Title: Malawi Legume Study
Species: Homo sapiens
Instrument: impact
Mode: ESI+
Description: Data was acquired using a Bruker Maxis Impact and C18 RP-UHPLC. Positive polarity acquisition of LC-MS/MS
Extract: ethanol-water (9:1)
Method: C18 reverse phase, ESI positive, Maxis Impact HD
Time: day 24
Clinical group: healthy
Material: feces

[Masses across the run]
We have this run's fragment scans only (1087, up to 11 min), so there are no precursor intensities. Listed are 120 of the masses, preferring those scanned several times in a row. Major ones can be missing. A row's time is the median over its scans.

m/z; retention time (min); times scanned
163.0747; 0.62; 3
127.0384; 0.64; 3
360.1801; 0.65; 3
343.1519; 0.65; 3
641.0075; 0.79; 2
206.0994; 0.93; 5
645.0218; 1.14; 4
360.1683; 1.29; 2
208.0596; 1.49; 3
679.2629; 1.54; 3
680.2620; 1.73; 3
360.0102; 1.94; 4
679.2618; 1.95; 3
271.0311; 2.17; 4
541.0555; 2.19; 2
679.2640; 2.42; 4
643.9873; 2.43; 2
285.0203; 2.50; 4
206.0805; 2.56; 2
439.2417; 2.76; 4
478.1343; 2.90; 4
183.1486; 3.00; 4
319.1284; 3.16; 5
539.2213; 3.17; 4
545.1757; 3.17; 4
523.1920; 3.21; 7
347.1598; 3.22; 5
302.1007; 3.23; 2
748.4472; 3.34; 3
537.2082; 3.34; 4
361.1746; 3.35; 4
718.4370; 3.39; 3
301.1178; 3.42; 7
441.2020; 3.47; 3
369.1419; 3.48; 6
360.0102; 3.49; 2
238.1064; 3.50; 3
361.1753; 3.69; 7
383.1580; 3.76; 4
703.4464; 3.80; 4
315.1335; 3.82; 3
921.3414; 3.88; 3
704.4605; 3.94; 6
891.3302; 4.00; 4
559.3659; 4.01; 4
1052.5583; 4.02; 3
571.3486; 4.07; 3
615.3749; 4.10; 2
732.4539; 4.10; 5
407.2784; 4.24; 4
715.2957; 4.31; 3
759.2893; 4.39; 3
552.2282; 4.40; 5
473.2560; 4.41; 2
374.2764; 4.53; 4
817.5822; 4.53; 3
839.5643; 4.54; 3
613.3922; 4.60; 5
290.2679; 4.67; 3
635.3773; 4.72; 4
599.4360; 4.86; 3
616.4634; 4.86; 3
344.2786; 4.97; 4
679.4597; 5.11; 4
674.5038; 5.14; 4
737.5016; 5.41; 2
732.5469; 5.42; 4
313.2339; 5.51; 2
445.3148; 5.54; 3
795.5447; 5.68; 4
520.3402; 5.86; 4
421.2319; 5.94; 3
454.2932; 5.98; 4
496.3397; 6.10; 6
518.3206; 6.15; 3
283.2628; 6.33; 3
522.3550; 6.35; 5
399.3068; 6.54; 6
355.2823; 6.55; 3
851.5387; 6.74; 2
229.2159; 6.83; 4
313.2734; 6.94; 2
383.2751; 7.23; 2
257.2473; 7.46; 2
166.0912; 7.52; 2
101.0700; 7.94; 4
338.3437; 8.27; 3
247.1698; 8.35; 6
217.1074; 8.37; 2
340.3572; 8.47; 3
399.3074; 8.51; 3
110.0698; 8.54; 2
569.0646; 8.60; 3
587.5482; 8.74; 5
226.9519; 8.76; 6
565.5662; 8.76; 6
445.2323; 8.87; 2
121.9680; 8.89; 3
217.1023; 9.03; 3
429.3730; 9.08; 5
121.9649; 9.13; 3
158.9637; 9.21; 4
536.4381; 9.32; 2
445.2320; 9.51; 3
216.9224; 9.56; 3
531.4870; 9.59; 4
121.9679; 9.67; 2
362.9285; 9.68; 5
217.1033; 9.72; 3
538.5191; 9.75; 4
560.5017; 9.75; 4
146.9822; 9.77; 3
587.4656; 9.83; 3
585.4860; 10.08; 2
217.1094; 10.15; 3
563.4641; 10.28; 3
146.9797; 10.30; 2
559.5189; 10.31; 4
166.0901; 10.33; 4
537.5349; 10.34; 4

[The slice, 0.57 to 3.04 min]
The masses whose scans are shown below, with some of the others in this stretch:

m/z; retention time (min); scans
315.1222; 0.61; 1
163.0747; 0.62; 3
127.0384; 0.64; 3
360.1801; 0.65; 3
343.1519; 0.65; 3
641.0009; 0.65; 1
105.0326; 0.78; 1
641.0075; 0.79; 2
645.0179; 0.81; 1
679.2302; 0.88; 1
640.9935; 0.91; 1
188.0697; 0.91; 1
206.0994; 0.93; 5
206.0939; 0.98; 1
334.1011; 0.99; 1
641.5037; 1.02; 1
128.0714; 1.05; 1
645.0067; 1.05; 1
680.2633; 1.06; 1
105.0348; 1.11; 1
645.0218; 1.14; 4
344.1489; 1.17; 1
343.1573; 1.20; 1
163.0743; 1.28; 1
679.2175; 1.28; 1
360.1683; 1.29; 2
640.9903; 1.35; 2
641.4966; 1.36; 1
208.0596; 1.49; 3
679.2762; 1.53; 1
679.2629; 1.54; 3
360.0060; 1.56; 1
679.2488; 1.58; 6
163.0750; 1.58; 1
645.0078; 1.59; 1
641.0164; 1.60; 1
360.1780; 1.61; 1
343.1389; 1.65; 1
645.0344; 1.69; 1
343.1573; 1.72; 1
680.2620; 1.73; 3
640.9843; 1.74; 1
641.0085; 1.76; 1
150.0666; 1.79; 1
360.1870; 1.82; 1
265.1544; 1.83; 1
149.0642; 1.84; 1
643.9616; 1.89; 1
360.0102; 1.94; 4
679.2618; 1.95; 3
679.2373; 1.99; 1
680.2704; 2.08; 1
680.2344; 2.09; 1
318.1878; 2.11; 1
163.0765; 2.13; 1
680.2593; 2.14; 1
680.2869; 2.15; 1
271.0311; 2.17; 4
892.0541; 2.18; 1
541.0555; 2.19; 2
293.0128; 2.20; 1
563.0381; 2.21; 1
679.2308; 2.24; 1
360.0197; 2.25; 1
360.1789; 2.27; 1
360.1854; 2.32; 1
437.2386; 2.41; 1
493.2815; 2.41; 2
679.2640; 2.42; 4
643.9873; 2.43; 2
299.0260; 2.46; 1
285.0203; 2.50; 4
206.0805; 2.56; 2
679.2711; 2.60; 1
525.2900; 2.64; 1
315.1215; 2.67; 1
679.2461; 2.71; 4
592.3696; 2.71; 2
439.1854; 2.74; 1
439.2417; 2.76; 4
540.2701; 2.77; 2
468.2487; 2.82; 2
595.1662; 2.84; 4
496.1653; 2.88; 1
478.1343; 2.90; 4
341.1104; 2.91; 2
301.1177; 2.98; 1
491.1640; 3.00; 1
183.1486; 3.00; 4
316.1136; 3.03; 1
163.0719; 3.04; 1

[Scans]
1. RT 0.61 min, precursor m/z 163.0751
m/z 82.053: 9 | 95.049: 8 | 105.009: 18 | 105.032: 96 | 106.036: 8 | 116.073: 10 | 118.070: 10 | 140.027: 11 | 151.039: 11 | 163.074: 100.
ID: Ion C10H11O2+, likely [M+H]+ of C10H10O2; structure open.

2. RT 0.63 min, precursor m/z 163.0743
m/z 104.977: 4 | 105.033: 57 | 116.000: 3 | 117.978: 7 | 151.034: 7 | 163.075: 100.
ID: Ion formula probably C10H11O2+. Estimated probability 0.54.
Possible structures for C10H10O2 [M+H]+ (probability): Allyl benzoate, C=CCOC(=O)c1ccccc1: 0.28; none of these: 0.72
Fragment ions: 105.033 C7H5O+ (loss of C3H6O); 163.075 precursor

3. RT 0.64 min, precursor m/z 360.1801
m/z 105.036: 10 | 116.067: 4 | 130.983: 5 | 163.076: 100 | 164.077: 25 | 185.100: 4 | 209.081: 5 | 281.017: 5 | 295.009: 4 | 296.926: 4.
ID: Ion formula C20H26NO5+; adduct and structure open. This scan alone may not settle the call. Estimated probability 0.93.
Fragment ions: 163.076 C10H11O2+; 209.081 C11H13O4+

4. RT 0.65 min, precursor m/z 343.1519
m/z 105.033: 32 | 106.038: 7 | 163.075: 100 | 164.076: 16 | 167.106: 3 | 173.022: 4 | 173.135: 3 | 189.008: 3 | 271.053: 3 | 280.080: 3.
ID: Tentatively Di(propylene glycol) dibenzoate, CC(COCC(C)OC(=O)c1ccccc1)OC(=O)c1ccccc1 or a related isomer (C20H22O5, [M+H]+). This scan alone may not settle the call. Estimated probability 0.65.
Possible structures for C20H22O5 [M+H]+ (probability): Di(propylene glycol) dibenzoate, CC(COCC(C)OC(=O)c1ccccc1)OC(=O)c1ccccc1: 0.42; 2-(2-benzoyloxypropoxy)propyl benzoate, CC(COC(=O)c1ccccc1)OCC(C)OC(=O)c1ccccc1: 0.07; 3-(3-benzoyloxypropoxy)propyl benzoate, O=C(OCCCOCCCOC(=O)c1ccccc1)c1ccccc1: 0.05; none of these: 0.46
Fragment ions: 105.033 C7H5O+; 163.075 C10H11O2+

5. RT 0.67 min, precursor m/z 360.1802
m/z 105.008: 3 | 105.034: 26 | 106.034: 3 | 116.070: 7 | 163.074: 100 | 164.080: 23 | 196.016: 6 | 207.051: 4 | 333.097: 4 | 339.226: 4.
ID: Appears at about the same time as scan 4, and the two masses fit one molecule, C20H22O5, as [M+H]+ there and [M+NH4]+ here. [M+NH4]+ of C20H22O5; probably Di(propylene glycol) dibenzoate, CC(COCC(C)OC(=O)c1ccccc1)OC(=O)c1ccccc1 or a near isomer. This scan alone may not settle the call. Estimated probability 0.79.
Possible structures for C20H22O5 [M+NH4]+ (probability): Di(propylene glycol) dibenzoate, CC(COCC(C)OC(=O)c1ccccc1)OC(=O)c1ccccc1: 0.46; 2-(2-benzoyloxypropoxy)propyl benzoate, CC(COC(=O)c1ccccc1)OCC(C)OC(=O)c1ccccc1: 0.19; 2-(1-benzoyloxypropan-2-yloxy)propyl benzoate, CC(COC(=O)c1ccccc1)OC(C)COC(=O)c1ccccc1: 0.09; 3-(3-benzoyloxypropoxy)propyl benzoate, O=C(OCCCOCCCOC(=O)c1ccccc1)c1ccccc1: 0.08; none of these: 0.18
Fragment ions: 105.034 C7H5O+; 163.074 C10H11O2+

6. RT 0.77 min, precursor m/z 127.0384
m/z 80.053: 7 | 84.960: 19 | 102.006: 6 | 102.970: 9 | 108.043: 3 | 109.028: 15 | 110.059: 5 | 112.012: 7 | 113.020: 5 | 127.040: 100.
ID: Ion formula probably C6H7O3+. This scan alone may not settle the call.

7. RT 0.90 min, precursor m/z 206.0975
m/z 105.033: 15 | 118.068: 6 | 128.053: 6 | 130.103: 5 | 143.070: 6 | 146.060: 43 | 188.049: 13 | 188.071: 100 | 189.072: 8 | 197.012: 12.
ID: Ion formula probably C15H12N+. May be an in-source fragment. Some main peaks are unassigned, so the spectrum may be mixed.

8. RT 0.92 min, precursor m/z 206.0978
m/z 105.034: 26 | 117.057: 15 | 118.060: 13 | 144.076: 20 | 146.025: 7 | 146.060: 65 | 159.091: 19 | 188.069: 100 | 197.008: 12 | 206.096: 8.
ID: Ion formula probably C15H12N+. May be an in-source fragment. Some main peaks are unassigned, so the spectrum may be mixed.

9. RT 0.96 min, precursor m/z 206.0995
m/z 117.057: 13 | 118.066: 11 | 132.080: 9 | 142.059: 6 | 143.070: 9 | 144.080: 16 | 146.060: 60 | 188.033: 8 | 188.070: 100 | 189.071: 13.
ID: Low-mass fragments fit 144.080 C10H10N+, 132.080 C9H10N+, 118.066 C8H8N+.

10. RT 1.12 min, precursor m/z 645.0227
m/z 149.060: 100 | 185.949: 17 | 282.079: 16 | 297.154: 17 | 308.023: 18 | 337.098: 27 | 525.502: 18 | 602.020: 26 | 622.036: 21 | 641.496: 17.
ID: Mass differences fit HNCO to 602.020.

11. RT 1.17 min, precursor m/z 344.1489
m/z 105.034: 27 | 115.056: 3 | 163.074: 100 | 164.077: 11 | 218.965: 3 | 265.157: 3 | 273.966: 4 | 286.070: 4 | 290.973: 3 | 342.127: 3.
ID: Tentative formulas, best first: C19H22NO5+, score 0.85. Assuming C19H22NO5+: assigned ions: 163.074 C10H11O2+, 105.034 C7H5O+.

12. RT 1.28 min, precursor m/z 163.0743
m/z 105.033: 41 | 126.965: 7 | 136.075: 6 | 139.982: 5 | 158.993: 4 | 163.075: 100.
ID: Ion formula probably C10H11O2+. Estimated probability 0.54.
Possible structures for C10H10O2 [M+H]+ (probability): Allyl benzoate, C=CCOC(=O)c1ccccc1: 0.28; none of these: 0.72
Fragment ions: 105.033 C7H5O+ (loss of C3H6O); 163.075 precursor

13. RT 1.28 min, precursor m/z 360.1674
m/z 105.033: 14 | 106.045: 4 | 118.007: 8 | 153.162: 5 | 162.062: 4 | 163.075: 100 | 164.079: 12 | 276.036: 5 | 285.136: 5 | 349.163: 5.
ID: Unassigned.

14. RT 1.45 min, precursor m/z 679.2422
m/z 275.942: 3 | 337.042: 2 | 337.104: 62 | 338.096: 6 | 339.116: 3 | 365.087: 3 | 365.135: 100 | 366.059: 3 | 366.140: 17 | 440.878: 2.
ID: Ion formula probably C35H35N8O5S+. This scan alone may not settle the call. Estimated probability 0.56.
Possible structures for C35H34N8O5S [M+H]+ (probability): [C-]#[N+]C(=Cc1cc2c(s1)-c1ccc(N(C)CCOC(=O)NCc3ccc(COc4nc(N)nc5nc[nH]c45)cc3)cc1C2(C)C)C(=O)OC: 0.13; COC(=O)C(C#N)=Cc1cc2c(s1)-c1ccc(N(C)CCOC(=O)NCc3ccc(COc4nc(N)nc5nc[nH]c45)cc3)cc1C2(C)C: 0.08; none of these: 0.79

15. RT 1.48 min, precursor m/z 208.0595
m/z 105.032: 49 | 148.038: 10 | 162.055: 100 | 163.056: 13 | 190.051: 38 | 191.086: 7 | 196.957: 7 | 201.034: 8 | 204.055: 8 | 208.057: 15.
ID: Ion formula probably C10H10NO4+. Estimated probability 0.61.
Fragment ions: 105.032 C7H5O+; 148.038 C8H6NO2+ (loss of C2H4O2); 162.055 C9H8NO2+ (loss of CH2O2); 190.051 C10H8NO3+ (loss of H2O)

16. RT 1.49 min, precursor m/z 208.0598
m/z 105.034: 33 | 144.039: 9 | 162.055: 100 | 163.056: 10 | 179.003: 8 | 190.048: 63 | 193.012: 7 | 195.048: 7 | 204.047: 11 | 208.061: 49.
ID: Ion C10H10NO4+, likely [M+H]+ of C10H9NO4; structure open. This scan alone may not settle the call. Estimated probability 0.87.
Fragment ions: 105.034 C7H5O+; 162.055 C9H8NO2+ (loss of CH2O2); 208.061 precursor

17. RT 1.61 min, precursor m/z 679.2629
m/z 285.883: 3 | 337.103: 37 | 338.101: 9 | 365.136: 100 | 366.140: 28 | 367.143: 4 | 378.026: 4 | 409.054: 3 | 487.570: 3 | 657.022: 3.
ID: Tentative formulas, best first: C37H40N2NaO9+, score 0.10.

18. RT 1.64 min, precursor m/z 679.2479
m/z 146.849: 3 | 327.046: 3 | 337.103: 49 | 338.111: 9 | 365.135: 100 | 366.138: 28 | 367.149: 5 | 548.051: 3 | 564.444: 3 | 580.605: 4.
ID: Ion formula probably C35H35N8O5S+. This scan alone may not settle the call. Estimated probability 0.73.
Possible structures for C35H34N8O5S [M+H]+ (probability): [C-]#[N+]C(=Cc1cc2c(s1)-c1ccc(N(C)CCOC(=O)NCc3ccc(COc4nc(N)nc5nc[nH]c45)cc3)cc1C2(C)C)C(=O)OC: 0.15; COC(=O)C(C#N)=Cc1cc2c(s1)-c1ccc(N(C)CCOC(=O)NCc3ccc(COc4nc(N)nc5nc[nH]c45)cc3)cc1C2(C)C: 0.09; none of these: 0.76

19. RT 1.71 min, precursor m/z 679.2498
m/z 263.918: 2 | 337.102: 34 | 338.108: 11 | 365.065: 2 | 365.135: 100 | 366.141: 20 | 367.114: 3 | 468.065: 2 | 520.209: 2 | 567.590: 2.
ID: Ion formula probably C35H35N8O5S+. This scan alone may not settle the call. Estimated probability 0.63.
Possible structures for C35H34N8O5S [M+H]+ (probability): [C-]#[N+]C(=Cc1cc2c(s1)-c1ccc(N(C)CCOC(=O)NCc3ccc(COc4nc(N)nc5nc[nH]c45)cc3)cc1C2(C)C)C(=O)OC: 0.13; COC(=O)C(C#N)=Cc1cc2c(s1)-c1ccc(N(C)CCOC(=O)NCc3ccc(COc4nc(N)nc5nc[nH]c45)cc3)cc1C2(C)C: 0.08; none of these: 0.79

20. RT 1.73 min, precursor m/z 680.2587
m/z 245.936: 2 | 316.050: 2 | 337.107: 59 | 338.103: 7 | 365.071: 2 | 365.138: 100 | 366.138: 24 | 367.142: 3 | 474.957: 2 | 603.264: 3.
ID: Tentative formulas, best first: C32H42NO15+, score 0.15.

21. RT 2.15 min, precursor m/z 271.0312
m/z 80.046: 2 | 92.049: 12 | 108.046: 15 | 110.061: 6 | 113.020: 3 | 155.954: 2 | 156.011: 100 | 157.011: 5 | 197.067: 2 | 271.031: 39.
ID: Neutral formula C9H10N4O2S2 ([M+H]+); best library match sulfamethizole, SMILES Cc1nnc(NS(=O)(=O)c2ccc(N)cc2)s1.
Fragment ions: 92.049 C6H6N+ from *c1ccc(N)cc1; 108.046 C6H6NO+; 156.011 C6H6NO2S+ from *S(=O)(=O)c1ccc(N)cc1; 271.031 precursor

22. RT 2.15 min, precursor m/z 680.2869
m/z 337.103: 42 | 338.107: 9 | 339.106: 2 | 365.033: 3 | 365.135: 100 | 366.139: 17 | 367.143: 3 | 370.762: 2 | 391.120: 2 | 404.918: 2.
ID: Tentative formulas, best first: C40H42NO9+, score 0.14.

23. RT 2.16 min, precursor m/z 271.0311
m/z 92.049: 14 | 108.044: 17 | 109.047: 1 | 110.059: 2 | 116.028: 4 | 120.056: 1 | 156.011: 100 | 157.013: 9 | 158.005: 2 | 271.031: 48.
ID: [M+H]+ of sulfamethizole (C9H10N4O2S2); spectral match. Cc1nnc(NS(=O)(=O)c2ccc(N)cc2)s1.
Fragment ions: 92.049 C6H6N+ from *c1ccc(N)cc1; 108.044 C6H6NO+; 116.028 C3H6N3S+; 156.011 C6H6NO2S+ from *S(=O)(=O)c1ccc(N)cc1; 271.031 precursor

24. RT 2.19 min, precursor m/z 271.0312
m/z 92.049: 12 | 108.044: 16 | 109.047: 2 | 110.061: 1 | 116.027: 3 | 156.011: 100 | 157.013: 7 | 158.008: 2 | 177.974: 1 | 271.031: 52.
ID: Level 2: sulfamethizole | C9H10N4O2S2 | [M+H]+ | Cc1nnc(NS(=O)(=O)c2ccc(N)cc2)s1.
Fragment ions: 92.049 C6H6N+ from *c1ccc(N)cc1; 108.044 C6H6NO+; 116.027 C3H6N3S+; 156.011 C6H6NO2S+ from *S(=O)(=O)c1ccc(N)cc1; 158.008 C6H8NS2+; 271.031 precursor

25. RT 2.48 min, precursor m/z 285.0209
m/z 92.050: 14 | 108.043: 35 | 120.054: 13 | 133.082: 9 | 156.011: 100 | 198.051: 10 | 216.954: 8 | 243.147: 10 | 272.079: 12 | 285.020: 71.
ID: [M+H]+ of C10H9ClN4O2S: Sulfachloropyridazine, Nc1ccc(S(=O)(=O)Nc2ccc(Cl)nn2)cc1, or an isomer much like it. Estimated probability 0.99. Class: Benzene and substituted derivatives.
Possible structures for C10H9ClN4O2S [M+H]+ (probability): Sulfachloropyridazine, Nc1ccc(S(=O)(=O)Nc2ccc(Cl)nn2)cc1: 0.39; Sulfaclozine, Nc1ccc(S(=O)(=O)Nc2cncc(Cl)n2)cc1: 0.18; none of these: 0.43
Fragment ions: 92.050 C6H6N+; 156.011 C6H6NO2S+; 285.020 precursor

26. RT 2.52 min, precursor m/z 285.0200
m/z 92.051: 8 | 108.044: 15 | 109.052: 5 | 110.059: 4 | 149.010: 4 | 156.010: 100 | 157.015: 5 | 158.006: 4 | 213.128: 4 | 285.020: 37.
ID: Formula C10H9ClN4O2S, ion [M+H]+. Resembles Sulfachloropyridazine (Nc1ccc(S(=O)(=O)Nc2ccc(Cl)nn2)cc1) but not peak for peak; possibly an isomer. Alternative with the same formula: Sulfaclozine (Nc1ccc(S(=O)(=O)Nc2cncc(Cl)n2)cc1).
Fragment ions: 92.051 C6H6N+; 108.044 C6H6NO+; 285.020 precursor

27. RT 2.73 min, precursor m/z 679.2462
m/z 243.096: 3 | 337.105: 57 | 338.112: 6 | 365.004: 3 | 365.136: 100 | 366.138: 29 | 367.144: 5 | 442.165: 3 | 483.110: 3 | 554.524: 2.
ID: Ion formula probably C35H35N8O5S+. This scan alone may not settle the call. Estimated probability 0.71.
Possible structures for C35H34N8O5S [M+H]+ (probability): [C-]#[N+]C(=Cc1cc2c(s1)-c1ccc(N(C)CCOC(=O)NCc3ccc(COc4nc(N)nc5nc[nH]c45)cc3)cc1C2(C)C)C(=O)OC: 0.22; COC(=O)C(C#N)=Cc1cc2c(s1)-c1ccc(N(C)CCOC(=O)NCc3ccc(COc4nc(N)nc5nc[nH]c45)cc3)cc1C2(C)C: 0.09; none of these: 0.69
Fragment ions: 338.112 C18H16N3O4+

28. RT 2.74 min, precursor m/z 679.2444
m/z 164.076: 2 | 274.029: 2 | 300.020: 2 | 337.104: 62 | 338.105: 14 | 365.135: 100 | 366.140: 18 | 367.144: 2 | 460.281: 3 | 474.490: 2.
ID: Ion formula probably C35H35N8O5S+. This scan alone may not settle the call. Estimated probability 0.71.
Possible structures for C35H34N8O5S [M+H]+ (probability): [C-]#[N+]C(=Cc1cc2c(s1)-c1ccc(N(C)CCOC(=O)NCc3ccc(COc4nc(N)nc5nc[nH]c45)cc3)cc1C2(C)C)C(=O)OC: 0.22; COC(=O)C(C#N)=Cc1cc2c(s1)-c1ccc(N(C)CCOC(=O)NCc3ccc(COc4nc(N)nc5nc[nH]c45)cc3)cc1C2(C)C: 0.09; none of these: 0.69

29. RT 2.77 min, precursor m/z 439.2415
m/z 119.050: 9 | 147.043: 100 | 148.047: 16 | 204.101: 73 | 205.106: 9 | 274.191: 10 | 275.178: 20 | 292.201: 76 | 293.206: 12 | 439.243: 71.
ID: [M+H]+ of C25H31N3O4; probably Dicoumaroyl Spermidine, O=C(C=Cc1ccc(O)cc1)NCCCCNCCCNC(=O)C=Cc1ccc(O)cc1 or a near isomer. What was isolated is the M+1 isotope of that ion. Estimated probability 0.75.

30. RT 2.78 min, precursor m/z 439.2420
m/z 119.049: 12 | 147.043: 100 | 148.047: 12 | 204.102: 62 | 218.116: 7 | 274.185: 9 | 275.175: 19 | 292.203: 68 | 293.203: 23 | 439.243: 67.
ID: [M+H]+ of C25H31N3O4; probably Dicoumaroyl Spermidine, O=C(C=Cc1ccc(O)cc1)NCCCCNCCCNC(=O)C=Cc1ccc(O)cc1 or a near isomer. What was isolated is the M+1 isotope of that ion. Estimated probability 0.73.

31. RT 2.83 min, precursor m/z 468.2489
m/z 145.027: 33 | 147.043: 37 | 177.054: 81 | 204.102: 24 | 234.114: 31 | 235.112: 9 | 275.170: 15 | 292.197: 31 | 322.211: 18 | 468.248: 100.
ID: Ion C26H34N3O5+, likely [M+H]+ of C26H33N3O5; structure open. Estimated probability 0.99.
Possible structures for C26H33N3O5 [M+H]+ (probability): COc1cc(C=CC(=O)N(CCCN)CCCCNC(=O)C=Cc2ccc(O)cc2)ccc1O: 0.08; COc1cc(C=CC(=O)NCCCCN(CCCN)C(=O)C=Cc2ccc(O)cc2)ccc1O: 0.07; COc1cc(C=CC(=O)NCCCNCCCCNC(=O)C=Cc2ccc(O)cc2)ccc1O: 0.07; COc1cc(C=CC(=O)N(CCCCN)CCCNC(=O)C=Cc2ccc(O)cc2)ccc1O: 0.06; COc1cc(C=CC(=O)NCCCCNCCCNC(=O)C=Cc2ccc(O)cc2)ccc1O: 0.06; none of these: 0.66
Fragment ions: 147.043 C9H7O2+; 177.054 C10H9O3+; 204.102 C12H14NO2+; 234.114 C13H16NO3+; 235.112 C17H15O+; 322.211 C17H28N3O3+; 468.248 precursor

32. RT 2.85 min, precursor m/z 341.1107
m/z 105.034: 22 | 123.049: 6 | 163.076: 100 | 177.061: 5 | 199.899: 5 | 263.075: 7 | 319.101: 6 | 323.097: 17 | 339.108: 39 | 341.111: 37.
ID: Ion C16H18N2NaO5+, likely [M+Na]+ of C16H18N2O5; structure open. Another ion of the same compound would help confirm this. Estimated probability 0.92.
Fragment ions: 105.034 C7H5O+; 163.076 C10H11O2+

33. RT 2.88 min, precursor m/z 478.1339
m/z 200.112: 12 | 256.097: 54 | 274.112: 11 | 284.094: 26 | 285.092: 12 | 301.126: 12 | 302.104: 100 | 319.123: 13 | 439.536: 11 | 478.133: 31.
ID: Ion formula probably C22H24NO11+. Estimated probability 0.58.
Fragment ions: 256.097 C15H14NO3+; 284.094 C16H14NO4+; 285.092 C20H13O2+; 302.104 C16H16NO5+; 478.133 precursor

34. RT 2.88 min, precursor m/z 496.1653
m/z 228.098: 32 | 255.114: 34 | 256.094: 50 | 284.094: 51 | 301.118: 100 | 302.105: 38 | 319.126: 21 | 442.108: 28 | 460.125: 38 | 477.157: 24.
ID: No annotation.

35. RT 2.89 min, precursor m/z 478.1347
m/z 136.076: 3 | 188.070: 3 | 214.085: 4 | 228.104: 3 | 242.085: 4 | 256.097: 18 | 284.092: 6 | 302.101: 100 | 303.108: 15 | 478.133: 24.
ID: Ion formula C22H24NO11+; adduct and structure open. Estimated probability 0.94.
Fragment ions: 256.097 C15H14NO3+; 284.092 C16H14NO4+; 302.101 C16H16NO5+; 478.133 precursor

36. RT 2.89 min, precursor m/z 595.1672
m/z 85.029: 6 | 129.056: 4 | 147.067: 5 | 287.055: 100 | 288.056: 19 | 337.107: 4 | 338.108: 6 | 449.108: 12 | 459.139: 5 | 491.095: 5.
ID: Ion formula C27H31O15+; adduct and structure open. Estimated probability 1.00.
Fragment ions: 85.029 C4H5O2+; 287.055 C15H11O6+; 449.108 C21H21O11+; 491.095 C26H19O10+

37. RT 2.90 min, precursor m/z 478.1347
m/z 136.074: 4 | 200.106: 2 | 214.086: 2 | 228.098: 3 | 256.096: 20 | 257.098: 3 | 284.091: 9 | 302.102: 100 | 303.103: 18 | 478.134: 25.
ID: Ion formula C22H24NO11+; adduct and structure open. Estimated probability 0.94.
Fragment ions: 256.096 C15H14NO3+; 284.091 C16H14NO4+; 302.102 C16H16NO5+; 478.134 precursor

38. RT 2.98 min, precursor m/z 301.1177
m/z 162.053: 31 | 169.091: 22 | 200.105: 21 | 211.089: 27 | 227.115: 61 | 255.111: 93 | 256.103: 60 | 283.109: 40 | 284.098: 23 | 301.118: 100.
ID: Ion C16H17N2O4+, likely [M+H]+ of C16H16N2O4; structure open.

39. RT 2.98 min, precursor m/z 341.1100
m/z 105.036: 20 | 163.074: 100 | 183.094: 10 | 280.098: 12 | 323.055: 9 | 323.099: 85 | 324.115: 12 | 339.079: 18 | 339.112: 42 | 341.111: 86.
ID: Ion C16H18N2NaO5+, likely [M+Na]+ of C16H18N2O5; structure open. Another ion of the same compound would help confirm this. Estimated probability 0.71.
Fragment ions: 163.074 C10H11O2+; 323.099 C16H16N2NaO4+ (loss of H2O); 341.111 precursor

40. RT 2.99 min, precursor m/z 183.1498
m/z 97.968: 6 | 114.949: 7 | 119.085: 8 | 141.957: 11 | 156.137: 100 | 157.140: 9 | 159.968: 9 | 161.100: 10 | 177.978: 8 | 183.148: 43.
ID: Ion C10H19N2O+, likely [M+H]+ of C10H18N2O; structure open. This scan alone may not settle the call. Estimated probability 0.75.
Fragment ions: 119.085 C9H11+; 156.137 C9H18NO+ (loss of HCN); 183.148 precursor

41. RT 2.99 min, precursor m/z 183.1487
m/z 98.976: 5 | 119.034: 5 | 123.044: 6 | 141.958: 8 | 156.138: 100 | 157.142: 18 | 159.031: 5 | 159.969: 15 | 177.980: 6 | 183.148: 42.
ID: Ion C10H19N2O+, likely [M+H]+ of C10H18N2O; structure open. This scan alone may not settle the call. Estimated probability 0.75.
Fragment ions: 156.138 C9H18NO+ (loss of HCN); 183.148 precursor

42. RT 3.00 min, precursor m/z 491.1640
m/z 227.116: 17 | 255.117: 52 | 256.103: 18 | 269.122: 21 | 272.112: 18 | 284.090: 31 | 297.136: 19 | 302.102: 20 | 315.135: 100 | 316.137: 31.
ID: Unassigned.

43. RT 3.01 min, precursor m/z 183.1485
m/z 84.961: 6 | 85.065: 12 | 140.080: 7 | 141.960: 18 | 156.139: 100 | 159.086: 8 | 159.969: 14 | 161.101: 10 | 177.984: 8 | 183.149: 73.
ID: Ion C10H19N2O+, likely [M+H]+ of C10H18N2O; structure open. Estimated probability 0.77.
Fragment ions: 85.065 C5H9O+ (loss of C5H10N2); 156.139 C9H18NO+ (loss of HCN); 183.149 precursor

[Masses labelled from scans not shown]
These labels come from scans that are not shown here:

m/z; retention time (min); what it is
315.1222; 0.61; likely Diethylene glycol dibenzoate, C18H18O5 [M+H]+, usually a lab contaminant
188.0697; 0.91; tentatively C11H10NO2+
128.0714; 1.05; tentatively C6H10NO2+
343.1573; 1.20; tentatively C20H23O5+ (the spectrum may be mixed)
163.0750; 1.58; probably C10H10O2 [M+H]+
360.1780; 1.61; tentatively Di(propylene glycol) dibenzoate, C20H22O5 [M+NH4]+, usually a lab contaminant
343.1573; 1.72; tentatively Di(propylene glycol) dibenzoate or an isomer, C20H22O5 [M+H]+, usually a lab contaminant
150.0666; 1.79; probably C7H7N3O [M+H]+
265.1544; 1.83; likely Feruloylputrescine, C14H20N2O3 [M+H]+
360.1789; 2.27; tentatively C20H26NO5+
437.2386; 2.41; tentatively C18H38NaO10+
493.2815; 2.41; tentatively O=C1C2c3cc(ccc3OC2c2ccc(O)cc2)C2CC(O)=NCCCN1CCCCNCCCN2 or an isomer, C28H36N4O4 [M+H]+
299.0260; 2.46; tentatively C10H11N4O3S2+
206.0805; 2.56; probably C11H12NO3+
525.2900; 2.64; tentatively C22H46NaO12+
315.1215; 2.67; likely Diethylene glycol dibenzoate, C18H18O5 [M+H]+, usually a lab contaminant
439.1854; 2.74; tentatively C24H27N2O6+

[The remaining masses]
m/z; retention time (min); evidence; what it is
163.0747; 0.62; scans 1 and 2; probably C10H10O2 [M+H]+
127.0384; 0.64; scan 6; tentatively C6H7O3+
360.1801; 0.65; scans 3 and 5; likely Di(propylene glycol) dibenzoate or an isomer, C20H22O5 [M+NH4]+, usually a lab contaminant
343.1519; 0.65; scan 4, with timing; probably [M+H]+ of the molecule that gives 360.1801 (likely Di(propylene glycol) dibenzoate or an isomer), usually a lab contaminant
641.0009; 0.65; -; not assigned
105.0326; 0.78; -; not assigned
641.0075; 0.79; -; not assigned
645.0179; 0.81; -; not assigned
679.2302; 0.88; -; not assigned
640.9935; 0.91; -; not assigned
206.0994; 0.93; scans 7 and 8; tentatively C15H12N+ (the spectrum may be mixed)
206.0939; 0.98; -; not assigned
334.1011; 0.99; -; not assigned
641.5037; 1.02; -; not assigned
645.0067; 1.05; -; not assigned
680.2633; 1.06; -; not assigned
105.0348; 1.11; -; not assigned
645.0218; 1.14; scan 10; not assigned
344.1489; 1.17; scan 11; not assigned
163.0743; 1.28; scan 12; tentatively C10H11O2+
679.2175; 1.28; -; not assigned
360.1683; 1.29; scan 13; not assigned
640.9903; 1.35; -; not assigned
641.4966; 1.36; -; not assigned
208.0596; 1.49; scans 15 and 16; probably C10H9NO4 [M+H]+
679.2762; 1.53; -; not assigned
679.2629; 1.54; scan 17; not assigned
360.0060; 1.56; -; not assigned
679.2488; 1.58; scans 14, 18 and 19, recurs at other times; tentatively C35H35N8O5S+ (perhaps background, or a peak's tail)
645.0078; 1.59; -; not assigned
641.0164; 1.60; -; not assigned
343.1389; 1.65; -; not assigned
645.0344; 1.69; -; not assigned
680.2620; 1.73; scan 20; not assigned
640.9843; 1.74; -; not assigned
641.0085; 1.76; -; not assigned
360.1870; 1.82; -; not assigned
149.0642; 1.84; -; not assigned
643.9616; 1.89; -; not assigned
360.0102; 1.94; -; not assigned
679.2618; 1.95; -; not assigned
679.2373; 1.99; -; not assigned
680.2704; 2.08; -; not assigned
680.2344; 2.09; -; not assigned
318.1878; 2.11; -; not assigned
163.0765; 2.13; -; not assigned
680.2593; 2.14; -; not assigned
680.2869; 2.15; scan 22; not assigned
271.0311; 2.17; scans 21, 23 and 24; putatively sulfamethizole, C9H10N4O2S2 [M+H]+, often an added standard
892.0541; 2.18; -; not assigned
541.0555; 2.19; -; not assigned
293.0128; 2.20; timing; probably [M+Na]+ of the molecule that gives 271.0311 (putatively sulfamethizole), often an added standard
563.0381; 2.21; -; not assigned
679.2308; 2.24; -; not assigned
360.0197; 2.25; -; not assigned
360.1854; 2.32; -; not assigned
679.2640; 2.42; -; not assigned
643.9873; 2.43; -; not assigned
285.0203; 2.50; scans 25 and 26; Sulfachloropyridazine or an isomer, C10H9ClN4O2S [M+H]+, often an added standard
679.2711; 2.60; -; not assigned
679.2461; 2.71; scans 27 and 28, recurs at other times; tentatively C35H35N8O5S+ (perhaps background, or a peak's tail)
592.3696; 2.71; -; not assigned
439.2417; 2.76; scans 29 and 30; perhaps an isotope peak of C25H32N3O4+
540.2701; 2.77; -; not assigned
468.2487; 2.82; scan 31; probably C26H33N3O5 [M+H]+
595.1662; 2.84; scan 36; C27H31O15+
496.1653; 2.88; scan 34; not assigned
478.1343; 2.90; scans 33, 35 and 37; tentatively C22H24NO11+
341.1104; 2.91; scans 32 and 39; probably C16H18N2O5 [M+Na]+
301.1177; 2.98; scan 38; probably C16H16N2O4 [M+H]+
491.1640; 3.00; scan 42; not assigned
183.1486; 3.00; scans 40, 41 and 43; probably C10H18N2O [M+H]+
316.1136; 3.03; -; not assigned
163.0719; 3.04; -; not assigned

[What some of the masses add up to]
- At 0.65 min, 2 masses probably come from one molecule, likely Di(propylene glycol) dibenzoate or an isomer (C20H22O5), usually a lab contaminant: 360.1801 [M+NH4]+ and 343.1519 [M+H]+.
- At 2.17 min, 2 masses probably come from one molecule, putatively sulfamethizole (C9H10N4O2S2), often an added standard: 271.0311 [M+H]+ and 293.0128 [M+Na]+.